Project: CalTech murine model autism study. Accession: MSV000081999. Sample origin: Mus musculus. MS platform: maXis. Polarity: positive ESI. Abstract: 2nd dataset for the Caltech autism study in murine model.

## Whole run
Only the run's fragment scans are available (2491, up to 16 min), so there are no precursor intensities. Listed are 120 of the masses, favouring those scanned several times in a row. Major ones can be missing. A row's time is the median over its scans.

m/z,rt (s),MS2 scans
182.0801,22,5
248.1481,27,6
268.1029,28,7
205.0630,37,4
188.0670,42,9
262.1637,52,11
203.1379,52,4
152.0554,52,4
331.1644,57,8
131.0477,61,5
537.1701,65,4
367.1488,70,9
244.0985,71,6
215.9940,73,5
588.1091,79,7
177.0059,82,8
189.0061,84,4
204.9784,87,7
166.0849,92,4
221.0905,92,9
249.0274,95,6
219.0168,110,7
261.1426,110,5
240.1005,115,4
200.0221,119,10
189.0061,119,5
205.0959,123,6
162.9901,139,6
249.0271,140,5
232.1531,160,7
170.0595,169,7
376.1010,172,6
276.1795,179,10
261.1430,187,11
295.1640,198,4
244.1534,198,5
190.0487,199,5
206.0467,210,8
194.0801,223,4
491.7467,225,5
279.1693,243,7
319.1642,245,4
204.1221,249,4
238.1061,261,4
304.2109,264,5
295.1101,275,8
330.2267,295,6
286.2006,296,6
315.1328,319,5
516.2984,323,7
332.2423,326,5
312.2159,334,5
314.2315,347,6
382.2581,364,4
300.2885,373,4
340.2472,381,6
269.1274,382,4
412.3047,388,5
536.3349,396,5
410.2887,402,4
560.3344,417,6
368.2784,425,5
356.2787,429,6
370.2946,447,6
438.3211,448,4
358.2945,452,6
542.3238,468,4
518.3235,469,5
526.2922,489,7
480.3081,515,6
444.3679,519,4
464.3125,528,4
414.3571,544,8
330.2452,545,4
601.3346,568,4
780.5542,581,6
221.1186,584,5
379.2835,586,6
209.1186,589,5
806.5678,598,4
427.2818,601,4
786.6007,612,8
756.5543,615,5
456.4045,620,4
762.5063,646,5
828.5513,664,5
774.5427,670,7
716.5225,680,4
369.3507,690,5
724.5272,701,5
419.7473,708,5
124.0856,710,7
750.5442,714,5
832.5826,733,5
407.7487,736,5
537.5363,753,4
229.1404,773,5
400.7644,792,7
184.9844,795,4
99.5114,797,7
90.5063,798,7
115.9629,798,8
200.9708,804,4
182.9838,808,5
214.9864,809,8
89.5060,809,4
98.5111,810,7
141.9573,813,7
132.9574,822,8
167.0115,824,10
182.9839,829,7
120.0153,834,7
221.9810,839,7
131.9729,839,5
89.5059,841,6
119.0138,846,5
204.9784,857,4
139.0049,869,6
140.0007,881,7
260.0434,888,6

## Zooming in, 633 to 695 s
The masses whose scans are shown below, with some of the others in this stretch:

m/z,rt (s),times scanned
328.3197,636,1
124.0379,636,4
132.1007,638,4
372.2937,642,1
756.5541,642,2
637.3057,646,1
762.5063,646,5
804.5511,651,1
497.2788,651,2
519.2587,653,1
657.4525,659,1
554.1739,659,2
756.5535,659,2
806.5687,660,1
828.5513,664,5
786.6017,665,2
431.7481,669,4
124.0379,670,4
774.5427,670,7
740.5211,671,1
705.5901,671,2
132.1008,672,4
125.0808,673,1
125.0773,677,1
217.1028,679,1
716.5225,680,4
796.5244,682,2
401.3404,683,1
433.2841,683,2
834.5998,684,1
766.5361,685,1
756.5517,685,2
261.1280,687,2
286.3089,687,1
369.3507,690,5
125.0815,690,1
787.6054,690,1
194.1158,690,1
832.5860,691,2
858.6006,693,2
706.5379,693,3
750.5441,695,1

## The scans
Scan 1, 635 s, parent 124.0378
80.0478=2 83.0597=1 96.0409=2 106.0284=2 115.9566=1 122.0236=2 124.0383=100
The ion is C6H6NO2+. A better scan would help confirm this.

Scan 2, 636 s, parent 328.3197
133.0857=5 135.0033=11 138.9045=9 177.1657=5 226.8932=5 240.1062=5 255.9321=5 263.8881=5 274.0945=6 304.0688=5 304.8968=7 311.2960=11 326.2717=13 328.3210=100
Best ion formula, uncertain: C20H42NO2+.

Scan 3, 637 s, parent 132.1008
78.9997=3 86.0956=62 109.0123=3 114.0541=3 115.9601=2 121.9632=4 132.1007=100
C6H14NO2+; most likely C6H13NO2 as [M+H]+. No structure assigned. Class: Carboxylic acids and derivatives.
Chance of each structure for C6H13NO2 [M+H]+: Leucine, CC(C)CC(N)C(=O)O: 0.32; Isoleucine, CCC(C)C(N)C(=O)O: 0.05; none of these: 0.63
Assigned peaks: m/z 86.0956 C5H12N+ loss of CH2O2; m/z 132.1007 precursor

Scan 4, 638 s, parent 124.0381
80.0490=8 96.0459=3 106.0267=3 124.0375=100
C6H6NO2+; most likely C6H5NO2 as [M+H]+. No structure assigned.
Chance of each structure for C6H5NO2 [M+H]+: nicotinic acid, O=C(O)c1cccnc1: 0.48; Isonicotinic acid, O=C(O)c1ccncc1: 0.09; none of these: 0.43
Assigned peaks: m/z 80.0490 C5H6N+ loss of CO2; m/z 106.0267 C6H4NO+ loss of H2O; m/z 124.0375 precursor

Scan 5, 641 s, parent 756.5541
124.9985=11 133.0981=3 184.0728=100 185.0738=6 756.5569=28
Lipid: PC 34:3 (C42H78NO8P, [M+H]+). Only the total of carbons and double bonds is known.
Assigned peaks: m/z 124.9985 C2H6O4P+; m/z 184.0728 C5H15NO4P+; m/z 756.5569 precursor

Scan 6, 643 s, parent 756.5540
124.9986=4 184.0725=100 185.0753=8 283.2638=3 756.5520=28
Fragments are those of a phosphatidylcholine. Mass fits PC 34:3, C42H78NO8P, as [M+H]+.
Assigned peaks: m/z 184.0725 C5H15NO4P+; m/z 756.5520 precursor

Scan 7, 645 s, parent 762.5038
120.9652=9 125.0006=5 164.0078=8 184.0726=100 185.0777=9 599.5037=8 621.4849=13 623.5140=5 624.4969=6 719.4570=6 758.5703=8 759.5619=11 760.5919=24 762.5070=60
Best ion formula, uncertain: C43H73NO8P+. A better scan would help confirm this.
Assigned peaks: m/z 184.0726 C5H15NO4P+; m/z 621.4849 C41H65O4+; m/z 719.4570 C41H68O8P+ loss of C2H5N; m/z 762.5070 precursor

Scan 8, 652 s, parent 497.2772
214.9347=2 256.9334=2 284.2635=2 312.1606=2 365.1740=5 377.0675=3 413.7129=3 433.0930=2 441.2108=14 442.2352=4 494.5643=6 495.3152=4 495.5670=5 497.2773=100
The ion is C28H43NaO4P+. Another ion of the same compound would help confirm this.

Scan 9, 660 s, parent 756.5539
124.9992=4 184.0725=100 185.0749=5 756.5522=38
Lipid: PC 34:3 (C42H78NO8P, [M+H]+).
Assigned peaks: m/z 184.0725 C5H15NO4P+; m/z 756.5522 precursor

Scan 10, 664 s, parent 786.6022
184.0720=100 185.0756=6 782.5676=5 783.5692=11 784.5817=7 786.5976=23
Lipid: PC 36:2 (C44H84NO8P, [M+H]+).
Assigned peaks: m/z 184.0720 C5H15NO4P+; m/z 786.5976 precursor

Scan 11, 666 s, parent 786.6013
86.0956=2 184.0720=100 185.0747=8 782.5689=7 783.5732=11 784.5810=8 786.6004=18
[M+H]+ of PC 36:2, C44H84NO8P (rule-based lipid annotation).
Assigned peaks: m/z 184.0720 C5H15NO4P+; m/z 786.6004 precursor

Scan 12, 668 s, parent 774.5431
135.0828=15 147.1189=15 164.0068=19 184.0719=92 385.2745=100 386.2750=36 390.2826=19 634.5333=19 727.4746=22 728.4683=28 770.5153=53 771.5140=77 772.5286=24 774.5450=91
The ion is C45H77NO7P+.

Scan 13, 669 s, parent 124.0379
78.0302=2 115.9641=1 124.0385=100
Best ion formula, uncertain: C6H6NO2+. A better scan would help confirm this.

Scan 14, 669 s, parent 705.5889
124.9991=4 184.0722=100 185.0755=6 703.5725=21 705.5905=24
The ion is C39H82N2O6P+. Class: Sphingolipids.
Assigned peaks: m/z 184.0722 C5H15NO4P+; m/z 705.5905 precursor

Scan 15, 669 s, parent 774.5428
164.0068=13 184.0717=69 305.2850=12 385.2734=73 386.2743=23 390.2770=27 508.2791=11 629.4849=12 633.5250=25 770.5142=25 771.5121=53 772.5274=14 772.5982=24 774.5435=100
The ion is C45H77NO7P+.
Assigned peaks: m/z 184.0717 C5H15NO4P+; m/z 508.2791 C27H43NO6P+; m/z 633.5250 C43H69O3+; m/z 774.5435 precursor

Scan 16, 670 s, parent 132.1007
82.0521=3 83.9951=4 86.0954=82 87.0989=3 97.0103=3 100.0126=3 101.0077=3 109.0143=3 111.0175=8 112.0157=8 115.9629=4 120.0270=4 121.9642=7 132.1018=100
[M+H]+ of C6H13NO2; a weak lead is Leucine, CC(C)CC(N)C(=O)O or something close to it. A better scan would help confirm this.
Assigned peaks: m/z 86.0954 C5H12N+ loss of CH2O2; m/z 132.1018 precursor

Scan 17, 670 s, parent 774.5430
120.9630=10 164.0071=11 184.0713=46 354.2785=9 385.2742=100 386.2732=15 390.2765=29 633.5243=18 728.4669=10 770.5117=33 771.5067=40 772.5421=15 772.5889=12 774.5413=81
The ion is C45H77NO7P+.
Assigned peaks: m/z 184.0713 C5H15NO4P+; m/z 354.2785 C24H36NO+; m/z 633.5243 C43H69O3+; m/z 774.5413 precursor

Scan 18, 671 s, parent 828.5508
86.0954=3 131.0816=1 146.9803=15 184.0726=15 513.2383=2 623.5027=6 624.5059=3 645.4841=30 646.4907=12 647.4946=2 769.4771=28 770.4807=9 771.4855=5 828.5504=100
The ion is C46H80NNaO8P+.
Assigned peaks: m/z 86.0954 C5H12N+; m/z 146.9803 C2H5NaO4P+; m/z 623.5027 C41H67O4+; m/z 769.4771 C43H71NaO8P+ loss of C3H9N; m/z 771.4855 C43H73NaO8P+ loss of C3H7N; m/z 828.5504 precursor

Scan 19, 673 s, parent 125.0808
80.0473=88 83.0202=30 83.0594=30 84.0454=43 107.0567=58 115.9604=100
Best ion formula, uncertain: C5H9N4+. A better scan would help confirm this.

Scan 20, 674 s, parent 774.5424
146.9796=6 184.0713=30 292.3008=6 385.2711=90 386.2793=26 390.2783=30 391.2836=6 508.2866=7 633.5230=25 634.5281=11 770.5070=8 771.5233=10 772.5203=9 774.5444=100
The ion is C45H77NO7P+.
Assigned peaks: m/z 184.0713 C5H15NO4P+; m/z 390.2783 C27H36NO+; m/z 633.5230 C43H69O3+; m/z 774.5444 precursor

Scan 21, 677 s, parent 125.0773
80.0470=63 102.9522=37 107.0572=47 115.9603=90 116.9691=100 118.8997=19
Reads as inorganic or metal-containing ion.

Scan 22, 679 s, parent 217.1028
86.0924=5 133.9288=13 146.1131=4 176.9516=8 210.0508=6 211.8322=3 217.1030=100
Reads as inorganic or metal-containing ion. A better scan would help confirm this.

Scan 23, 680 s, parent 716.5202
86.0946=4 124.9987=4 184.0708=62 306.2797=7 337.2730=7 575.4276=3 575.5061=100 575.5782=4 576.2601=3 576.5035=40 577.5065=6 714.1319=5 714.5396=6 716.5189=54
The ion is C39H75NO8P+.
Assigned peaks: m/z 184.0708 C5H15NO4P+; m/z 306.2797 C20H36NO+; m/z 337.2730 C21H37O3+; m/z 576.5035 C33H71NO4P+; m/z 716.5189 precursor

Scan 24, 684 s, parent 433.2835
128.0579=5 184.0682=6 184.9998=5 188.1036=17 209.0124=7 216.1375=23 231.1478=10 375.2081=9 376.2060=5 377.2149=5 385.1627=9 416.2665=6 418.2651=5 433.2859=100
Likely CCOc1ccc2c(c1)C(C)=CC(C)(C)N2c1cc(OCC)cc2c1NC(C)(C)C=C2C (C28H36N2O2, [M+H]+).

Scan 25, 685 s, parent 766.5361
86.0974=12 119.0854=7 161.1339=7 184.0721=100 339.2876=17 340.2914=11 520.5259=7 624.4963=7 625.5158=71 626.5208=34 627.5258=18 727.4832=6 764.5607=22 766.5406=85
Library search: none. No confident formula. Mass differences fit C2H8NO4P to 625.5158. Low-mass fragments fit 119.0854 C9H11+.

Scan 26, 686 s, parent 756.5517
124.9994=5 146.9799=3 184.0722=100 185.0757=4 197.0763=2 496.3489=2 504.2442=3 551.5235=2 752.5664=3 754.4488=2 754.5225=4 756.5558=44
C42H79NO8P+; most likely C42H78NO8P as [M+H]+. No structure assigned. A better scan would help confirm this.
Assigned peaks: m/z 124.9994 C2H6O4P+; m/z 184.0722 C5H15NO4P+; m/z 756.5558 precursor

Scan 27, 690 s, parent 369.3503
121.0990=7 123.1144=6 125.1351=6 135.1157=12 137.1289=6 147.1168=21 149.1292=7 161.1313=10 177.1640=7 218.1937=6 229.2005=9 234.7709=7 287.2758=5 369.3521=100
Best ion formula, uncertain: C27H45+.

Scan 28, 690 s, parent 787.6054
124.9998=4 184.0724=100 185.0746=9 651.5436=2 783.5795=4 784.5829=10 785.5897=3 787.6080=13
Best ion formula, uncertain: C44H85NO8P+. What was isolated is the M+1 isotope of that ion.

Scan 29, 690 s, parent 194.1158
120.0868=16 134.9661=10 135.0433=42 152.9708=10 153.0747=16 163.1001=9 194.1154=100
The ion is C11H16NO2+. A better scan would help confirm this.

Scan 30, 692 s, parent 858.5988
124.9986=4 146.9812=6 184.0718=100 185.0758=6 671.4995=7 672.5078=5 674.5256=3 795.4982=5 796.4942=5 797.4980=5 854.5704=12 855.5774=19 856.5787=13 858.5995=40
Likely the lipid PC 42:8 (C50H84NO8P, [M+H]+).
Assigned peaks: m/z 124.9986 C2H6O4P+; m/z 184.0718 C5H15NO4P+; m/z 671.4995 C38H72O7P+; m/z 672.5078 C41H71NO4P+; m/z 858.5995 precursor

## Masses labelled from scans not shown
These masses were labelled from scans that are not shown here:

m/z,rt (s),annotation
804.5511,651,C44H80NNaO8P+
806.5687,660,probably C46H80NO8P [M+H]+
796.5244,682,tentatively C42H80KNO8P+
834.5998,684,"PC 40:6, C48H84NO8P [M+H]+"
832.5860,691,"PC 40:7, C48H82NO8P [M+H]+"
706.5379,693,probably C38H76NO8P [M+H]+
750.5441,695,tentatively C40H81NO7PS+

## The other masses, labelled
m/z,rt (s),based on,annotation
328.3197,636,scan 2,tentatively C20H42NO2+
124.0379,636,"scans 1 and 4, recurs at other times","probably C6H5NO2 [M+H]+ (perhaps background, or a peak's tail)"
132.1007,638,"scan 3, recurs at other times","probably C6H13NO2 [M+H]+ (perhaps background, or a peak's tail)"
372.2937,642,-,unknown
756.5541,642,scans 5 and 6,"PC 34:3, C42H78NO8P [M+H]+"
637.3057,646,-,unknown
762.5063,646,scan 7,tentatively C43H73NO8P+
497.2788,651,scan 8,probably C28H43NaO4P+
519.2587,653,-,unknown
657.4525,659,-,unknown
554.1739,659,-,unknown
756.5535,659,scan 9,"PC 34:3, C42H78NO8P [M+H]+"
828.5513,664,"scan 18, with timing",probably [M+Na]+ of the molecule that gives 806.5687 (C46H80NO8P)
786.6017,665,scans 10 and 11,"PC 36:2, C44H84NO8P [M+H]+"
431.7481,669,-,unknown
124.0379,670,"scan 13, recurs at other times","tentatively C6H6NO2+ (perhaps background, or a peak's tail)"
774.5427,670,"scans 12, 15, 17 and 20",probably C45H77NO7P+
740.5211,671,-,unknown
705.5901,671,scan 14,C39H82N2O6P+
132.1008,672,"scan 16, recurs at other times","tentatively Leucine or an isomer, C6H13NO2 [M+H]+ (perhaps background, or a peak's tail)"
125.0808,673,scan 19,tentatively C5H9N4+
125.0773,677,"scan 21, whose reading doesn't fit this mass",unknown
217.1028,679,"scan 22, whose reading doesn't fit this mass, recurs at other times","unknown (perhaps background, or a peak's tail)"
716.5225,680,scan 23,C39H75NO8P+
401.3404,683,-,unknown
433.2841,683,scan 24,"likely CCOc1ccc2c(c1)C(C)=CC(C)(C)N2c1cc(OCC)cc2c1NC(C)(C)C=C2C, C28H36N2O2 [M+H]+, usually a lab contaminant"
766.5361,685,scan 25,unknown
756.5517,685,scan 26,probably C42H78NO8P [M+H]+
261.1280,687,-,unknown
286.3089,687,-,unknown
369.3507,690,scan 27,tentatively C27H45+
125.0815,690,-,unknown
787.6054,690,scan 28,perhaps an isotope peak of C44H85NO8P+
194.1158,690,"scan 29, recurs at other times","probably C11H16NO2+ (perhaps background, or a peak's tail)"
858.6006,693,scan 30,"likely PC 42:8, C50H84NO8P [M+H]+"

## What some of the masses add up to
- At 660 s, 2 masses probably come from one molecule, C46H80NO8P: 806.5687 [M+H]+ and 828.5513 [M+Na]+.